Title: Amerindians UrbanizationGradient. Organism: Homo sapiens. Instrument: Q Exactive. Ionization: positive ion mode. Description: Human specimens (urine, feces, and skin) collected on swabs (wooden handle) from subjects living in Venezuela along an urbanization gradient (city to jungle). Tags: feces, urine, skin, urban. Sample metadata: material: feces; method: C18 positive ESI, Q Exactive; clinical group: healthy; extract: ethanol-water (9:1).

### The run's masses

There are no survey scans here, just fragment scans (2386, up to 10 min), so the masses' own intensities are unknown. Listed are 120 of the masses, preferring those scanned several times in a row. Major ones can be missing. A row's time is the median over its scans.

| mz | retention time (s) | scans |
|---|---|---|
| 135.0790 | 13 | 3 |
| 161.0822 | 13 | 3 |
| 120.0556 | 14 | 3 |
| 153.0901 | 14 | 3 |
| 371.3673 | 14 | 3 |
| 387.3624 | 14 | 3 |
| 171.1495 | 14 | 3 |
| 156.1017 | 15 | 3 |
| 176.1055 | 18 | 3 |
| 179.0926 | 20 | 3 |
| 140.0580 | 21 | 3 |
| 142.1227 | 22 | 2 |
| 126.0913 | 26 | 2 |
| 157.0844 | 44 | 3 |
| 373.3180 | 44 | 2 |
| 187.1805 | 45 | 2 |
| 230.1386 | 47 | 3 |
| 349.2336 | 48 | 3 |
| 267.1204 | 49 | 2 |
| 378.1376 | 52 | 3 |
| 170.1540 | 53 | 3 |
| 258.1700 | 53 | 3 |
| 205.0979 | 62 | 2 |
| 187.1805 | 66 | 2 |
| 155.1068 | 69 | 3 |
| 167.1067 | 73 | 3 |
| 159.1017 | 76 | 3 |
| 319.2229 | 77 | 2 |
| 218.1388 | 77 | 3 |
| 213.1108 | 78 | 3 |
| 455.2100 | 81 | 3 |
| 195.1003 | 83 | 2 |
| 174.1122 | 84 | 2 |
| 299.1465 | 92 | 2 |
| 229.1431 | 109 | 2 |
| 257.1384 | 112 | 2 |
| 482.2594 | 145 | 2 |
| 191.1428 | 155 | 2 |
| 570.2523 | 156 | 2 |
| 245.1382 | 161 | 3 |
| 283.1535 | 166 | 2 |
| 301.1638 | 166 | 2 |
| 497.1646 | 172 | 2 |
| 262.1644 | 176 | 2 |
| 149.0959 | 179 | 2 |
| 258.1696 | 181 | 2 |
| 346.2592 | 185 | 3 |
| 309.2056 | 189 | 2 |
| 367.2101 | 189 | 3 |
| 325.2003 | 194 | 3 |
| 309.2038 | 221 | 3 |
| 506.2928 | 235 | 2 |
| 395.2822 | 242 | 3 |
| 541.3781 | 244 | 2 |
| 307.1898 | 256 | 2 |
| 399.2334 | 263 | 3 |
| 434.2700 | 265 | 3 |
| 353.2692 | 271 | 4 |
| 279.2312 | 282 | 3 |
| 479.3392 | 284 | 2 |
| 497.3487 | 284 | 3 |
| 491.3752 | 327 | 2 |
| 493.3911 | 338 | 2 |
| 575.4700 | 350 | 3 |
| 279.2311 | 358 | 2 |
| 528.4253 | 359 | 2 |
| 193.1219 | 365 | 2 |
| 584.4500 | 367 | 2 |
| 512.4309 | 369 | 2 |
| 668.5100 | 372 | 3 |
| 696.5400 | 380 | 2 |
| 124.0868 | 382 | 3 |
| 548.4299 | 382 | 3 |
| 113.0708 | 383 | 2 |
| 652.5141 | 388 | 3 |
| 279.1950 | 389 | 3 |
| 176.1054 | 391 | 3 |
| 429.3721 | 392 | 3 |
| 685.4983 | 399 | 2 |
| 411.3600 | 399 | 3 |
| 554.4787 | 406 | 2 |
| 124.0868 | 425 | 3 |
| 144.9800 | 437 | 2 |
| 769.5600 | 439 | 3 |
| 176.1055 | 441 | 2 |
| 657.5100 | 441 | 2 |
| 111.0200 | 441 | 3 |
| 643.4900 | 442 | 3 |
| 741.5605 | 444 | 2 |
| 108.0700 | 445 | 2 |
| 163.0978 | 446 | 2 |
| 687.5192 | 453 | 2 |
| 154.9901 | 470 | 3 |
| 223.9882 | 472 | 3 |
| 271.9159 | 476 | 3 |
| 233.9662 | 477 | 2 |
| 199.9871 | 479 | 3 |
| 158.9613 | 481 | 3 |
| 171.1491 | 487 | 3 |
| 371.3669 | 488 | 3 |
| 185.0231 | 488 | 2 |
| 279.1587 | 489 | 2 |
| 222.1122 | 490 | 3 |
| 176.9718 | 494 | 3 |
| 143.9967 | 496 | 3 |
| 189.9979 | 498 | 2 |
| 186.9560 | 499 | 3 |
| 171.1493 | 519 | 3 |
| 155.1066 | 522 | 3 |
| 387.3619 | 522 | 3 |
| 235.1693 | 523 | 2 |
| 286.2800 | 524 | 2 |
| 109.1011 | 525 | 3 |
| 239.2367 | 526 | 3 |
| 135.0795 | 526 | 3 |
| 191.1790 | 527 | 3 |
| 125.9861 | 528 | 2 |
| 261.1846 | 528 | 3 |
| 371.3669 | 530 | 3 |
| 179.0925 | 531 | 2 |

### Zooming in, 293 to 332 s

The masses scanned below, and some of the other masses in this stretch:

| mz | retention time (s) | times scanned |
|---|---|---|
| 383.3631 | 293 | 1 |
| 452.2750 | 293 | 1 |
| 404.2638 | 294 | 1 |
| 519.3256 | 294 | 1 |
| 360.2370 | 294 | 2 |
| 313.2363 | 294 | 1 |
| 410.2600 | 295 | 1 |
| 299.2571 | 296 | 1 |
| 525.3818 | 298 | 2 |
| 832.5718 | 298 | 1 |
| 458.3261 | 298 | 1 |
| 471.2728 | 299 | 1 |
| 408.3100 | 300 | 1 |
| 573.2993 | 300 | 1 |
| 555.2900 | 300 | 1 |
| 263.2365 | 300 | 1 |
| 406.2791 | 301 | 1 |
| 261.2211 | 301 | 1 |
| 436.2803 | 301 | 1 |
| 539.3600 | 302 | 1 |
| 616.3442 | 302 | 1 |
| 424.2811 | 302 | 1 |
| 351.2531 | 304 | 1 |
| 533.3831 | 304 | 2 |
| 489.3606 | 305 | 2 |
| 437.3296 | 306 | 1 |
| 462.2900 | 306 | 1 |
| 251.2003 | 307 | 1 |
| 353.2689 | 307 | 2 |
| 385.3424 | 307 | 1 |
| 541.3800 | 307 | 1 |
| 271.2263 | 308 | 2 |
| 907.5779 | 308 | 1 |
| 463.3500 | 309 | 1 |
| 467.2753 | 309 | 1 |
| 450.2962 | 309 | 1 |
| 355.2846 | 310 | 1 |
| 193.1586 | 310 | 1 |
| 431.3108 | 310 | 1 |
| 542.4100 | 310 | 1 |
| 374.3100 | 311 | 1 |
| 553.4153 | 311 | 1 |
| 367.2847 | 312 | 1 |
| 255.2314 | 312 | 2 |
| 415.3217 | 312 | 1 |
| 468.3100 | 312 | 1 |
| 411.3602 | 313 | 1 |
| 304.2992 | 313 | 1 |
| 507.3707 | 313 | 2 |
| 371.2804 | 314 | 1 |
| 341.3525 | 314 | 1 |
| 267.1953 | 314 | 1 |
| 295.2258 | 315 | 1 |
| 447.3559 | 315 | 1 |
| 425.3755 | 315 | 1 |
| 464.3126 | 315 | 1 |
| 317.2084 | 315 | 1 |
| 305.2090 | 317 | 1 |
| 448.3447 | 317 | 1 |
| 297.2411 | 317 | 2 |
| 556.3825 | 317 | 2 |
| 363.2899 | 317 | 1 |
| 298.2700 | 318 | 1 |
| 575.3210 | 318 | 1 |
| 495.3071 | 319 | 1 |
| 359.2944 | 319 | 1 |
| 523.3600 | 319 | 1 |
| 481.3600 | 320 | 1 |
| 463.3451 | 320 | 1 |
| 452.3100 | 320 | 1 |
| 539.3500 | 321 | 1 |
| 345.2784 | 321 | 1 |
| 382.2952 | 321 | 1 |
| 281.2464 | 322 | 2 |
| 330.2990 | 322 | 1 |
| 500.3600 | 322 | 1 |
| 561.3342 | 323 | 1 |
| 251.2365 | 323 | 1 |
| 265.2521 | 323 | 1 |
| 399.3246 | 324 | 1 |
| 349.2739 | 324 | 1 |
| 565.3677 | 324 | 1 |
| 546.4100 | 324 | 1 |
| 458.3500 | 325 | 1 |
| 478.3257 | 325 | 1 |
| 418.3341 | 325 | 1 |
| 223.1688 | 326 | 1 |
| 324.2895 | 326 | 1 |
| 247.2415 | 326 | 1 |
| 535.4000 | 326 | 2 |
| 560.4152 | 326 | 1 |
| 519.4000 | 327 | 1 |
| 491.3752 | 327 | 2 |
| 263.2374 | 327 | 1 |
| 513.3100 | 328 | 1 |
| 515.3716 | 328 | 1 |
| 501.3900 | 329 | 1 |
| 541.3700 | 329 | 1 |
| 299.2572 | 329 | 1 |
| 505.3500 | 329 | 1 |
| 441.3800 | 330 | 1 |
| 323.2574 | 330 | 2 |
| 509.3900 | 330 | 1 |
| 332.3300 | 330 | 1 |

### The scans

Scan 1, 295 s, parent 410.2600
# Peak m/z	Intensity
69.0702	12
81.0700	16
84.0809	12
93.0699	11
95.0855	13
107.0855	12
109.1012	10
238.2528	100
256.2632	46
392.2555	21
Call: By mass alone: 109.1012 C8H13+, 107.0855 C8H11+, 95.0855 C7H11+, 93.0699 C7H9+, 84.0809 C5H10N+, 81.0700 C6H9+, 69.0702 C5H9+.

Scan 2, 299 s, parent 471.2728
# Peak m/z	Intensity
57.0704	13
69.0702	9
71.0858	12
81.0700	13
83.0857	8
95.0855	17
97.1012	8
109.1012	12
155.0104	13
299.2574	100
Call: Probably LPG 15:0, C21H43O9P, as [M+H]+.
Assigned peaks:
- 299.2574: C18H35O3+
- 155.0104: C3H8O5P+
- 109.1012: C8H13+
- 97.1012: C7H13+
- 95.0855: C7H11+
- 83.0857: C6H11+
- 81.0700: C6H9+
- 71.0858: C5H11+
- 69.0702: C5H9+
- 57.0704: C4H9+

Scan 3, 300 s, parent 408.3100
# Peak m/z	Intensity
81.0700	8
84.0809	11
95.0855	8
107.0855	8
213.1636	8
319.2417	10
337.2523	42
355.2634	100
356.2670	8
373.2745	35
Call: [M+NH4]+ of C24H38O4; a weak lead is 7alpha-hydroxy-3-oxo-5beta-cholan-24-oate, CC(CCC(=O)O)C1CCC2C3C(O)CC4CC(=O)CCC4(C)C3CCC12C or something close to it. Class: Steroids and steroid derivatives.
Assigned peaks:
- 373.2745: C24H37O3+ (loss of H2O + NH3)
- 355.2634: C24H35O2+ (loss of 2 H2O + NH3)
- 337.2523: C24H33O+
- 319.2417: C24H31+
- 213.1636: C16H21+
- 107.0855: C8H11+
- 95.0855: C7H11+
- 81.0700: C6H9+

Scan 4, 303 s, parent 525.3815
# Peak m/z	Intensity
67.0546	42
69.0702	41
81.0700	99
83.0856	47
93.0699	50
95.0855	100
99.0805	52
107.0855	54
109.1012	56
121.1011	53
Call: Ion formula probably C30H53O7+.
Assigned peaks:
- 109.1012: C8H13+
- 107.0855: C8H11+
- 99.0805: C6H11O+
- 95.0855: C7H11+
- 93.0699: C7H9+
- 83.0856: C6H11+
- 81.0700: C6H9+
- 69.0702: C5H9+
- 67.0546: C5H7+
Structure candidates for C30H52O7 [M+H]+, most likely first:
- Cubensic acid, CCC(C)CC(C=C(C)C(O)C(C)C=CC(O)C(C)C=CC(O)C(C)C=C(C)C(O)C(C)C(=O)O)CO (0.10)
- not listed (0.90)

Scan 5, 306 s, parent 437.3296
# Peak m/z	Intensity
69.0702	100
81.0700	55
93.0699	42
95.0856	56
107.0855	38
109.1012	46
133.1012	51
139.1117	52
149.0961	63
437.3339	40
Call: By mass alone: 109.1012 C8H13+, 107.0855 C8H11+, 95.0856 C7H11+, 93.0699 C7H9+, 81.0700 C6H9+, 69.0702 C5H9+.

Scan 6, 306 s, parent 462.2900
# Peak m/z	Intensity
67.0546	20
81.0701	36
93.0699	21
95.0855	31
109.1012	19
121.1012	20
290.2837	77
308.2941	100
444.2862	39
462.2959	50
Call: By mass alone: 109.1012 C8H13+, 95.0855 C7H11+, 93.0699 C7H9+, 81.0701 C6H9+, 67.0546 C5H7+.

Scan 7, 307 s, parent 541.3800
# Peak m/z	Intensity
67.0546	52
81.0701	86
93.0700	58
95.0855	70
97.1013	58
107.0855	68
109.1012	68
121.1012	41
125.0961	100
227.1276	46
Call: By mass alone: 109.1012 C8H13+, 107.0855 C8H11+, 97.1013 C7H13+, 95.0855 C7H11+, 93.0700 C7H9+, 81.0701 C6H9+, 67.0546 C5H7+.

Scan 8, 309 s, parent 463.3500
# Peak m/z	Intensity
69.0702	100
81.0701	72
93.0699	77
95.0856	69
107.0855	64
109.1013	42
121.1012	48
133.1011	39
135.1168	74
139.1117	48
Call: By mass alone: 109.1013 C8H13+, 107.0855 C8H11+, 95.0856 C7H11+, 93.0699 C7H9+, 81.0701 C6H9+, 69.0702 C5H9+.

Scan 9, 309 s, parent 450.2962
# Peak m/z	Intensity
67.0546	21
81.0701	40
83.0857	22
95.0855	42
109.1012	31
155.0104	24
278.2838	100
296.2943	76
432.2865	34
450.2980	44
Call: Ion C22H45NO6P+; neutral C22H44NO6P, RDBE 2; structure open.
Assigned peaks:
- 450.2980: C22H45NO6P+ (precursor)
- 432.2865: C22H43NO5P+ (loss of H2O)
- 296.2943: C19H38NO+
- 278.2838: C19H36N+
- 155.0104: C3H8O5P+
- 109.1012: C8H13+
- 95.0855: C7H11+
- 83.0857: C6H11+
- 81.0701: C6H9+
- 67.0546: C5H7+

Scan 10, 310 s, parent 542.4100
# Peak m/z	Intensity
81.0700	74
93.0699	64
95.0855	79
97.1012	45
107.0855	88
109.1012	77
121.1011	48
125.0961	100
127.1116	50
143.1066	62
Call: By mass alone: 109.1012 C8H13+, 107.0855 C8H11+, 97.1012 C7H13+, 95.0855 C7H11+, 93.0699 C7H9+, 81.0700 C6H9+.

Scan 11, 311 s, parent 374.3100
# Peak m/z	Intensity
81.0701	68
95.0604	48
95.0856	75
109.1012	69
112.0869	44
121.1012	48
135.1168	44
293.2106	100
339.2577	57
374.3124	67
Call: By mass alone: 109.1012 C8H13+, 95.0856 C7H11+, 95.0604 C5H7N2+, 81.0701 C6H9+.

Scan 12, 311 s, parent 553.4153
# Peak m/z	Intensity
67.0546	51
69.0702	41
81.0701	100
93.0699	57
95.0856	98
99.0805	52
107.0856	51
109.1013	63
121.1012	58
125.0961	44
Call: By mass alone: 109.1013 C8H13+, 107.0856 C8H11+, 95.0856 C7H11+, 93.0699 C7H9+, 81.0701 C6H9+, 69.0702 C5H9+, 67.0546 C5H7+. Formula candidates: C38H53N2O+ 0.12.

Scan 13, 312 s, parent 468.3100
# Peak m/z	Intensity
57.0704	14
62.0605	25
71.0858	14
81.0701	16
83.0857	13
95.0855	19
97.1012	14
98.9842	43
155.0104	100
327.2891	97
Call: Fragments are those of a lysophosphatidylethanolamine. Mass fits LPE 17:0, C22H46NO7P, as [M+H]+. The spectrum gives chain length, not branching or attachment site.
Assigned peaks:
- 327.2891: C20H39O3+
- 155.0104: C3H8O5P+
- 98.9842: H4O4P+
- 97.1012: C7H13+
- 95.0855: C7H11+
- 83.0857: C6H11+
- 81.0701: C6H9+
- 71.0858: C5H11+
- 62.0605: C2H8NO+
- 57.0704: C4H9+

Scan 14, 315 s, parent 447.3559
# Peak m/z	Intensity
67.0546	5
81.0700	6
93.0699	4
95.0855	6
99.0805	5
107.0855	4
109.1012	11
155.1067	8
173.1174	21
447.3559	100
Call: By mass alone: 109.1012 C8H13+, 107.0855 C8H11+, 95.0855 C7H11+, 93.0699 C7H9+, 81.0700 C6H9+, 67.0546 C5H7+. Formula candidates: C27H47N2O3+ 0.27.

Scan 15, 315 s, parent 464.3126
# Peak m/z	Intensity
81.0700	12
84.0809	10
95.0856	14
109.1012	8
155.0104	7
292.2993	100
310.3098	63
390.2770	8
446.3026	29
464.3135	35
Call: Likely formula C23H46NO6P ([M+H]+, ion C23H47NO6P+). Class: Glycerophospholipids.
Assigned peaks:
- 464.3135: C23H47NO6P+ (precursor)
- 446.3026: C23H45NO5P+ (loss of H2O)
- 390.2770: C20H41NO4P+ (loss of C3H6O2)
- 310.3098: C20H40NO+
- 292.2993: C20H38N+
- 155.0104: C3H8O5P+
- 109.1012: C8H13+
- 95.0856: C7H11+
- 84.0809: C5H10N+
- 81.0700: C6H9+
Structure candidates for C23H46NO6P [M+H]+, most likely first:
- CCCCCC=CCC=CCCCCCCCCNCCOP(=O)(O)OCC(O)CO (in silico) (0.13)
- not listed (0.87)

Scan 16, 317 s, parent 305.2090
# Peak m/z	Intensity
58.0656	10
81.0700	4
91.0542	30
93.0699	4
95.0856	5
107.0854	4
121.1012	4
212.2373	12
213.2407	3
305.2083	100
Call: Likely formula C17H30O3 ([M+Na]+, ion C17H30NaO3+).
Assigned peaks:
- 305.2083: C17H30NaO3+ (precursor)
- 107.0854: C8H11+
- 95.0856: C7H11+
- 93.0699: C7H9+
- 91.0542: C7H7+
- 81.0700: C6H9+

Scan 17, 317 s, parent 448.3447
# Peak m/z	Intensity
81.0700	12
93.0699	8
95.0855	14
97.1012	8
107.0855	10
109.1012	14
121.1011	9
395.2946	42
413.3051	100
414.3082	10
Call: [M+NH4]+ of C27H42O4; a weak lead is CC(CCCC(C)C1CCC2C3C(O)CC4=CC(=O)CCC4(C)C3CCC12C)C(=O)O or something close to it.
Assigned peaks:
- 413.3051: C27H41O3+ (loss of H2O + NH3)
- 395.2946: C27H39O2+ (loss of 2 H2O + NH3)
- 109.1012: C8H13+
- 107.0855: C8H11+
- 97.1012: C7H13+
- 95.0855: C7H11+
- 93.0699: C7H9+
- 81.0700: C6H9+
Structure candidates for C27H42O4 [M+NH4]+, most likely first:
- CC(CCCC(C)C1CCC2C3C(O)CC4=CC(=O)CCC4(C)C3CCC12C)C(=O)O (0.27)
- not listed (0.73)

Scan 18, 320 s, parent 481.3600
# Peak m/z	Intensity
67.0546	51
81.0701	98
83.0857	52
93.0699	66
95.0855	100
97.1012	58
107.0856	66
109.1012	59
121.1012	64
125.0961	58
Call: By mass alone: 109.1012 C8H13+, 107.0856 C8H11+, 97.1012 C7H13+, 95.0855 C7H11+, 93.0699 C7H9+, 83.0857 C6H11+, 81.0701 C6H9+, 67.0546 C5H7+. Formula candidates: C27H49N2O5+ 0.10.

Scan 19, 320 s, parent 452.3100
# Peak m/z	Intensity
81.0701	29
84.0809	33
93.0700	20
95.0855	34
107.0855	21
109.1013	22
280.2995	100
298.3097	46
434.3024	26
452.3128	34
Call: Ion formula probably C22H47NO6P+. This scan alone may not settle the call.
Assigned peaks:
- 452.3128: C22H47NO6P+ (precursor)
- 434.3024: C22H45NO5P+ (loss of H2O)
- 298.3097: C19H40NO+
- 280.2995: C19H38N+
- 109.1013: C8H13+
- 107.0855: C8H11+
- 95.0855: C7H11+
- 93.0700: C7H9+
- 84.0809: C5H10N+
- 81.0701: C6H9+

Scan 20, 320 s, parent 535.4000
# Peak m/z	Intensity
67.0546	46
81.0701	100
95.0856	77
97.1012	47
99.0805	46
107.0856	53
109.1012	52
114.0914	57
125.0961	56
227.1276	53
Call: Likely formula C32H54O6 ([M+H]+, ion C32H55O6+).
Assigned peaks:
- 227.1276: C12H19O4+
- 109.1012: C8H13+
- 107.0856: C8H11+
- 99.0805: C6H11O+
- 97.1012: C7H13+
- 95.0856: C7H11+
- 81.0701: C6H9+
- 67.0546: C5H7+
Structure candidates for C32H54O6 [M+H]+, most likely first:
- C=CC=CC(C)C1OC(=O)CCC=CC(C)C(O)CC(O)C=CC(C)C(O)C(C)CC(C)CCC(O)C1C (0.21)
- C=CC=CC(C)C(O)C(C)C1CCC(C)CC(C)C(O)C(C)C=CC(O)CC(O)C(C)C=CCCC(=O)O1 (0.03)
- not listed (0.76)

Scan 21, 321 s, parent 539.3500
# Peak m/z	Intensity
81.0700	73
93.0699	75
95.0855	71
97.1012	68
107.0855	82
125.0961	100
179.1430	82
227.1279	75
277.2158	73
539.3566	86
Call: By mass alone: 107.0855 C8H11+, 97.1012 C7H13+, 95.0855 C7H11+, 93.0699 C7H9+, 81.0700 C6H9+. Formula candidates: C30H52O6P+ 0.40; C29H51N2O5S+ 0.25.

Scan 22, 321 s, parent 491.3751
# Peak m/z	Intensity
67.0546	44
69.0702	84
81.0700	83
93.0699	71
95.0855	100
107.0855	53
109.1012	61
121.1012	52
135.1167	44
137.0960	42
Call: By mass alone: 109.1012 C8H13+, 107.0855 C8H11+, 95.0855 C7H11+, 93.0699 C7H9+, 81.0700 C6H9+, 69.0702 C5H9+, 67.0546 C5H7+. Formula candidates: C29H52N2O2P+ 0.10.

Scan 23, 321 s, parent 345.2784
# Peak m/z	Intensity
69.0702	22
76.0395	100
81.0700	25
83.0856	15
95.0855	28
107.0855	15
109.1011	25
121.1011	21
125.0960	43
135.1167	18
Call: By mass alone: 109.1011 C8H13+, 107.0855 C8H11+, 95.0855 C7H11+, 83.0856 C6H11+, 81.0700 C6H9+, 76.0395 C2H6NO2+, 69.0702 C5H9+.

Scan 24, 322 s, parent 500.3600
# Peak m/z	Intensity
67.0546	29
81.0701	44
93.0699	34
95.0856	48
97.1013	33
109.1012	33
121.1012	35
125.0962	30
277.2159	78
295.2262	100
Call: Ion formula probably C27H50NO7+. This scan alone may not settle the call.
Assigned peaks:
- 295.2262: C18H31O3+
- 277.2159: C18H29O2+
- 109.1012: C8H13+
- 97.1013: C7H13+
- 95.0856: C7H11+
- 93.0699: C7H9+
- 81.0701: C6H9+
- 67.0546: C5H7+

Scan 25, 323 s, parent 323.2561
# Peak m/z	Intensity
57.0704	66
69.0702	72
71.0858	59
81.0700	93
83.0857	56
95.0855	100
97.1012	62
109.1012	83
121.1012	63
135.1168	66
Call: By mass alone: 109.1012 C8H13+, 97.1012 C7H13+, 95.0855 C7H11+, 83.0857 C6H11+, 81.0700 C6H9+, 71.0858 C5H11+, 69.0702 C5H9+, 57.0704 C4H9+.

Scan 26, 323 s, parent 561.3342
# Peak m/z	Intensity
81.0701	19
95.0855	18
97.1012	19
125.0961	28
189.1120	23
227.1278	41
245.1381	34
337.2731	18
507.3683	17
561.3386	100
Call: By mass alone: 97.1012 C7H13+, 95.0855 C7H11+, 81.0701 C6H9+.

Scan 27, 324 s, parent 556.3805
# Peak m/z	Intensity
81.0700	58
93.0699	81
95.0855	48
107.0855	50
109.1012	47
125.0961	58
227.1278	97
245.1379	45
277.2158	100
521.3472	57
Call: By mass alone: 109.1012 C8H13+, 107.0855 C8H11+, 95.0855 C7H11+, 93.0699 C7H9+, 81.0700 C6H9+. Formula candidates: C30H54NO8+ 0.15.

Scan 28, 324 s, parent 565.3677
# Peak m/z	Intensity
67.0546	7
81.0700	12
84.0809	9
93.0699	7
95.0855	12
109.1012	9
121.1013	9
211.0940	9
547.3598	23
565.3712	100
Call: Mass differences fit H2O to 547.3598. Formula candidates: C27H53N2O10+ 0.52. Top candidate: [M+H]+ of C27H52N2O10. Under C27H53N2O10+: fragment formulas: 547.3598 C27H51N2O9+, 109.1012 C8H13+, 95.0855 C7H11+, 93.0699 C7H9+, 84.0809 C5H10N+, 81.0700 C6H9+, 67.0546 C5H7+.

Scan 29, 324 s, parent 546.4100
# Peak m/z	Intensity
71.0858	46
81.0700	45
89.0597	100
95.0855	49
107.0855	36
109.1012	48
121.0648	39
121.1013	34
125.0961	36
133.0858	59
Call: By mass alone: 109.1012 C8H13+, 107.0855 C8H11+, 95.0855 C7H11+, 89.0597 C4H9O2+, 81.0700 C6H9+, 71.0858 C5H11+. Commonly read as 89.0597 (polyethylene glycol unit), though other structures fit.

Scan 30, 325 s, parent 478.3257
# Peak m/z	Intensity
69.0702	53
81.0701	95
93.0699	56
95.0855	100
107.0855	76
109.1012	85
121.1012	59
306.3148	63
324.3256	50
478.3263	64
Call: By mass alone: 109.1012 C8H13+, 107.0855 C8H11+, 95.0855 C7H11+, 93.0699 C7H9+, 81.0701 C6H9+, 69.0702 C5H9+. Formula candidates: C24H49NO6P+ 0.49; C26H44N3O5+ 0.12.

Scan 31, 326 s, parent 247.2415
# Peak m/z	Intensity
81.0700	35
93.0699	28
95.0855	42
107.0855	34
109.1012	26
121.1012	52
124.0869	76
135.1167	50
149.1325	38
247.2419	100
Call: Composition C18H31+; not identified further.
Assigned peaks:
- 247.2419: C18H31+ (precursor)
- 149.1325: C11H17+ (loss of C7H14)
- 109.1012: C8H13+
- 107.0855: C8H11+
- 95.0855: C7H11+
- 93.0699: C7H9+
- 81.0700: C6H9+

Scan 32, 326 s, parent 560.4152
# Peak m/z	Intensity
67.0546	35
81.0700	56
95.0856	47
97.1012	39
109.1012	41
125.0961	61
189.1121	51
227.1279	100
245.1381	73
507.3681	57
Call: Ion formula probably C30H58NO8+.
Assigned peaks:
- 507.3681: C30H51O6+ (loss of 2 H2O + NH3)
- 245.1381: C12H21O5+
- 227.1279: C12H19O4+
- 189.1121: C9H17O4+
- 109.1012: C8H13+
- 97.1012: C7H13+
- 95.0856: C7H11+
- 81.0700: C6H9+
- 67.0546: C5H7+

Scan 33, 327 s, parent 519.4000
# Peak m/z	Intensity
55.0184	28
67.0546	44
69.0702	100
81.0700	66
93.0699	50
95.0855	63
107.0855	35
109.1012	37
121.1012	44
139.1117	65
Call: Likely formula C32H54O5 ([M+H]+, ion C32H55O5+).
Assigned peaks:
- 139.1117: C9H15O+
- 109.1012: C8H13+
- 107.0855: C8H11+
- 95.0855: C7H11+
- 93.0699: C7H9+
- 81.0700: C6H9+
- 69.0702: C5H9+
- 67.0546: C5H7+
- 55.0184: C3H3O+

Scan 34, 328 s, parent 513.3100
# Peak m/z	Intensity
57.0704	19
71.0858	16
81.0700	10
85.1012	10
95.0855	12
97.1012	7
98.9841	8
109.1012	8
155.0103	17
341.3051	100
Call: By mass alone: 109.1012 C8H13+, 97.1012 C7H13+, 95.0855 C7H11+, 85.1012 C6H13+, 81.0700 C6H9+, 71.0858 C5H11+, 57.0704 C4H9+. Formula candidates: C24H51O7P2+ 0.10.

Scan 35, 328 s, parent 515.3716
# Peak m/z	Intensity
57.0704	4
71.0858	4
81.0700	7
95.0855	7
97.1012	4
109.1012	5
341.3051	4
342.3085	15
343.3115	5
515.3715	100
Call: Ion formula probably C32H51O5+. This scan alone may not settle the call.
Assigned peaks:
- 515.3715: C32H51O5+ (precursor)
- 341.3051: C21H41O3+
- 109.1012: C8H13+
- 97.1012: C7H13+
- 95.0855: C7H11+
- 81.0700: C6H9+
- 71.0858: C5H11+
- 57.0704: C4H9+

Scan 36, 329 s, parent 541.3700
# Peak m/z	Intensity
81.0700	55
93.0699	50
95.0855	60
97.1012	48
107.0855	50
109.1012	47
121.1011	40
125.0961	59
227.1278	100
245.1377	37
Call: By mass alone: 109.1012 C8H13+, 107.0855 C8H11+, 97.1012 C7H13+, 95.0855 C7H11+, 93.0699 C7H9+, 81.0700 C6H9+. Formula candidates: C25H53N2O10+ 0.08.

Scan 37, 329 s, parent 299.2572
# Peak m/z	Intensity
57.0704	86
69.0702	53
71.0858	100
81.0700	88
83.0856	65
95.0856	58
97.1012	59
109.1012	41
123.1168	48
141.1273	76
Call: Likely formula C18H34O3 ([M+H]+, ion C18H35O3+). Class: Fatty Acyls.
Assigned peaks:
- 141.1273: C9H17O+
- 123.1168: C9H15+
- 109.1012: C8H13+
- 97.1012: C7H13+
- 95.0856: C7H11+
- 83.0856: C6H11+
- 81.0700: C6H9+
- 71.0858: C5H11+
- 69.0702: C5H9+
- 57.0704: C4H9+
Structure candidates for C18H34O3 [M+H]+, most likely first:
- 9-Oxooctadecanoic acid, CCCCCCCCCC(=O)CCCCCCCC(=O)O (0.46)
- 10-Oxooctadecanoic acid, CCCCCCCCC(=O)CCCCCCCCC(=O)O (0.05)
- FA 18:1+1O, CCCCCCCCC1OC1CCCCCCCC(=O)O (0.04)
- not listed (0.45)

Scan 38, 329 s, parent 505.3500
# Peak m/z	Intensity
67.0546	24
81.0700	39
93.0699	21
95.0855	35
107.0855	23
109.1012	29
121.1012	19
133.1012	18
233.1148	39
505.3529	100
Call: Ion formula probably C28H50NaO6+. Another ion of the same compound would help confirm this.
Assigned peaks:
- 505.3529: C28H50NaO6+ (precursor)
- 233.1148: C12H18NaO3+
- 109.1012: C8H13+
- 107.0855: C8H11+
- 95.0855: C7H11+
- 93.0699: C7H9+
- 81.0700: C6H9+
- 67.0546: C5H7+

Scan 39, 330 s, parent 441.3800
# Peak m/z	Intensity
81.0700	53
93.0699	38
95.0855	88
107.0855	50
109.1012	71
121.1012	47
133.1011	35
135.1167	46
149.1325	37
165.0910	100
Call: [M+H]+ of C24H48N4O3; probably CCCCCCCCCCCCCCCCCC(=O)NC(CCCN=C(N)N)C(=O)O or a near isomer. This scan alone may not settle the call.
Assigned peaks:
- 165.0910: C10H13O2+
- 149.1325: C11H17+
- 109.1012: C8H13+
- 107.0855: C8H11+
- 95.0855: C7H11+
- 93.0699: C7H9+
- 81.0700: C6H9+
Structure candidates for C24H48N4O3 [M+H]+, most likely first:
- CCCCCCCCCCCCCCCCCC(=O)NC(CCCN=C(N)N)C(=O)O (0.29)
- not listed (0.71)

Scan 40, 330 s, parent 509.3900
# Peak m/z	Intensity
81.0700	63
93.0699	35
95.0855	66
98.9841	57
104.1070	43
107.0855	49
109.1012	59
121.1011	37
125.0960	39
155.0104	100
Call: By mass alone: 109.1012 C8H13+, 107.0855 C8H11+, 104.1070 C5H14NO+, 95.0855 C7H11+, 93.0699 C7H9+, 81.0700 C6H9+. Commonly read as 104.1070 (choline), though other structures fit.

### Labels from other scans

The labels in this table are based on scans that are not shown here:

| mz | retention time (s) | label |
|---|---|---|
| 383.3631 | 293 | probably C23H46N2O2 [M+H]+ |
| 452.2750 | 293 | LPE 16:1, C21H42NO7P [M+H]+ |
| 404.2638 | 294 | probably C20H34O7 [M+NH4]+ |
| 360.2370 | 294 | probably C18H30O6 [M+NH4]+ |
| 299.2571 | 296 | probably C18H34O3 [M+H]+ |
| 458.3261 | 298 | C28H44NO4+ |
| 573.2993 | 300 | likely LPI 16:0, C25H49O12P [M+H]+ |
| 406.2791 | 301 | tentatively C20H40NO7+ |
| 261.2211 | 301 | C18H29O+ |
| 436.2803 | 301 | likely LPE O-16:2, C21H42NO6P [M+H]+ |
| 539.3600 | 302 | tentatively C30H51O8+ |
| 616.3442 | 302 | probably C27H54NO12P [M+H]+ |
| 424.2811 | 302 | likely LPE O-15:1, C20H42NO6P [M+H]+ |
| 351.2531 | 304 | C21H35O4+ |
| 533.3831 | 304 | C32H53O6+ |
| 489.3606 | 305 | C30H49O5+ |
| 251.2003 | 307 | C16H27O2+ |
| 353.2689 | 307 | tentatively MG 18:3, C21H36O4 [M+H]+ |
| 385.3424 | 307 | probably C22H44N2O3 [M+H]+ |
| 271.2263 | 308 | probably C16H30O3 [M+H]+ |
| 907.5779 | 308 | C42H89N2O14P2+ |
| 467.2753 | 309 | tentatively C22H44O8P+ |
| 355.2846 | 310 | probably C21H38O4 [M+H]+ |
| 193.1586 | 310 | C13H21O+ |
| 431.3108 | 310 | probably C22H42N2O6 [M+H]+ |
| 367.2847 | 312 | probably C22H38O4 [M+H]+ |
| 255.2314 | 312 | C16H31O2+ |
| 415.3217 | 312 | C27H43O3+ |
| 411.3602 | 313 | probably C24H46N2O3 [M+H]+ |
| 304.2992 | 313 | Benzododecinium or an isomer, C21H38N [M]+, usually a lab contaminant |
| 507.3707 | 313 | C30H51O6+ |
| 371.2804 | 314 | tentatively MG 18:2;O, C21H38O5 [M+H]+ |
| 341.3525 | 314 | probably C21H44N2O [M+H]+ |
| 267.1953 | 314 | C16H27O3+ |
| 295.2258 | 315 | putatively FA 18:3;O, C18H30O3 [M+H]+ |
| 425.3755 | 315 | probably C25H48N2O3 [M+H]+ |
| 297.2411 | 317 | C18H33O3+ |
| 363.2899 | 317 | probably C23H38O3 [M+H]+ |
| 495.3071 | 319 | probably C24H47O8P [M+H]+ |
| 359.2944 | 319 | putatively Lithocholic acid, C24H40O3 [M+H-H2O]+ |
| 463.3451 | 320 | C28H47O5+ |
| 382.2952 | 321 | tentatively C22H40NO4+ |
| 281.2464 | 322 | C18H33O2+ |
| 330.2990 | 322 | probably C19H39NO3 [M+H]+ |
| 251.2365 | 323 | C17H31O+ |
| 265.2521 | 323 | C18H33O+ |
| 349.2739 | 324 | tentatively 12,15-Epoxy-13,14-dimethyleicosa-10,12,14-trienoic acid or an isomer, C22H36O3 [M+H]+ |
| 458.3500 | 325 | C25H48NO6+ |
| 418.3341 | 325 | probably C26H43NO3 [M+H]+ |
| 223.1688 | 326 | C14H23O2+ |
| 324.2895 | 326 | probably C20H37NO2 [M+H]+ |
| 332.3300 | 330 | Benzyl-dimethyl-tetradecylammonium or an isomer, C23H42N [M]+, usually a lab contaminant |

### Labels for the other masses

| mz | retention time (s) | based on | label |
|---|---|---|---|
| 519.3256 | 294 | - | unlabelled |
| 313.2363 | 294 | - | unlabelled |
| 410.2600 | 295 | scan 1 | unlabelled |
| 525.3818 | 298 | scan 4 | tentatively C30H53O7+ |
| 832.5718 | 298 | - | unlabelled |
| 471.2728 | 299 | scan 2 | likely LPG 15:0, C21H43O9P [M+H]+ |
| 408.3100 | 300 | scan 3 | tentatively 7alpha-hydroxy-3-oxo-5beta-cholan-24-oate or an isomer, C24H38O4 [M+NH4]+ |
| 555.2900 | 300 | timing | probably [M+H-H2O]+ of the molecule that gives 573.2993 (likely LPI 16:0) |
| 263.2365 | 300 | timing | probably [M+H-2H2O]+ of the molecule that gives 299.2571 (C18H34O3) |
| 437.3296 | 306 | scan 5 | unlabelled |
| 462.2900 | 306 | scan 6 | unlabelled |
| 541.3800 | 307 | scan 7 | unlabelled |
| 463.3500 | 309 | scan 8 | unlabelled |
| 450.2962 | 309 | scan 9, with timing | probably [M+H-H2O]+ of the molecule that gives 468.3100 (LPE 17:0) |
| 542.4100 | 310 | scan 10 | unlabelled |
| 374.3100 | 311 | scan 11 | unlabelled |
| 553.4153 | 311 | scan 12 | unlabelled |
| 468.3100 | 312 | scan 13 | LPE 17:0, C22H46NO7P [M+H]+ |
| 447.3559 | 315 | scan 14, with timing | probably [M+Na]+ of the molecule that gives 425.3755 (C25H48N2O3) |
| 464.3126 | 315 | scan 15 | probably C23H46NO6P [M+H]+ |
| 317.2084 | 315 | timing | probably [M+Na]+ of the molecule that gives 295.2258 (putatively FA 18:3;O) |
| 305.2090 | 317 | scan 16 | probably C17H30O3 [M+Na]+ |
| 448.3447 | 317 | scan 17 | tentatively CC(CCCC(C)C1CCC2C3C(O)CC4=CC(=O)CCC4(C)C3CCC12C)C(=O)O or an isomer, C27H42O4 [M+NH4]+ |
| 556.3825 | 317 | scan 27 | unlabelled |
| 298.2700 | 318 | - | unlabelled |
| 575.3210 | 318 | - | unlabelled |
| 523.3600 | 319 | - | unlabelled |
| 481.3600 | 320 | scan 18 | unlabelled |
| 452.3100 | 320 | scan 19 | tentatively C22H47NO6P+ |
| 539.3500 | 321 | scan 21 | unlabelled |
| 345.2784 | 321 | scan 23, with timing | probably [M+H-H2O]+ of the molecule that gives 363.2899 (C23H38O3) |
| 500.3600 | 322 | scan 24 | tentatively C27H50NO7+ |
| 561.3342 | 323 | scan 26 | unlabelled |
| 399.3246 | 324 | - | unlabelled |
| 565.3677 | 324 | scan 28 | unlabelled |
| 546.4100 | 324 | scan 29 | unlabelled |
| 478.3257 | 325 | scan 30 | unlabelled |
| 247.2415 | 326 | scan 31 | C18H31+ |
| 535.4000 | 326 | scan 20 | probably C32H54O6 [M+H]+ |
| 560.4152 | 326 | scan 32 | tentatively C30H58NO8+ |
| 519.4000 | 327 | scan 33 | probably C32H54O5 [M+H]+ |
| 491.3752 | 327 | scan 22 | unlabelled |
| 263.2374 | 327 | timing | probably [M+H-2H2O]+ of the molecule that gives 299.2572 (C18H34O3) |
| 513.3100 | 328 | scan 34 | unlabelled |
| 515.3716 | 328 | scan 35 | tentatively C32H51O5+ |
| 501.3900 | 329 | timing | probably [M+H-H2O]+ of the molecule that gives 519.4000 (C32H54O5) |
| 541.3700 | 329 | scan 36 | unlabelled |
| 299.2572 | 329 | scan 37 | probably C18H34O3 [M+H]+ |
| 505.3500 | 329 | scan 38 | tentatively C28H50NaO6+ |
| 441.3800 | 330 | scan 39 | likely CCCCCCCCCCCCCCCCCC(=O)NC(CCCN=C(N)N)C(=O)O or an isomer, C24H48N4O3 [M+H]+ |
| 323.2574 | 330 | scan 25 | unlabelled |
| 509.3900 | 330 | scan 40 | unlabelled |

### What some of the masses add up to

- At 296 s, 2 masses probably come from one molecule, C18H34O3: 299.2571 [M+H]+ and 263.2365 [M+H-2H2O]+.
- At 300 s, 2 masses probably come from one molecule, likely LPI 16:0 (C25H49O12P): 573.2993 [M+H]+ and 555.2900 [M+H-H2O]+.
- At 312 s, 2 masses probably come from one molecule, LPE 17:0 (C22H46NO7P): 468.3100 [M+H]+ and 450.2962 [M+H-H2O]+.
- At 315 s, 2 masses probably come from one molecule, putatively FA 18:3;O (C18H30O3): 295.2258 [M+H]+ and 317.2084 [M+Na]+.
- At 315 s, 2 masses probably come from one molecule, C25H48N2O3: 425.3755 [M+H]+ and 447.3559 [M+Na]+.
- At 317 s, 2 masses probably come from one molecule, C23H38O3: 363.2899 [M+H]+ and 345.2784 [M+H-H2O]+.
- At 327 s, 2 masses probably come from one molecule, C32H54O5: 519.4000 [M+H]+ and 501.3900 [M+H-H2O]+.
- At 329 s, 2 masses probably come from one molecule, C18H34O3: 299.2572 [M+H]+ and 263.2374 [M+H-2H2O]+.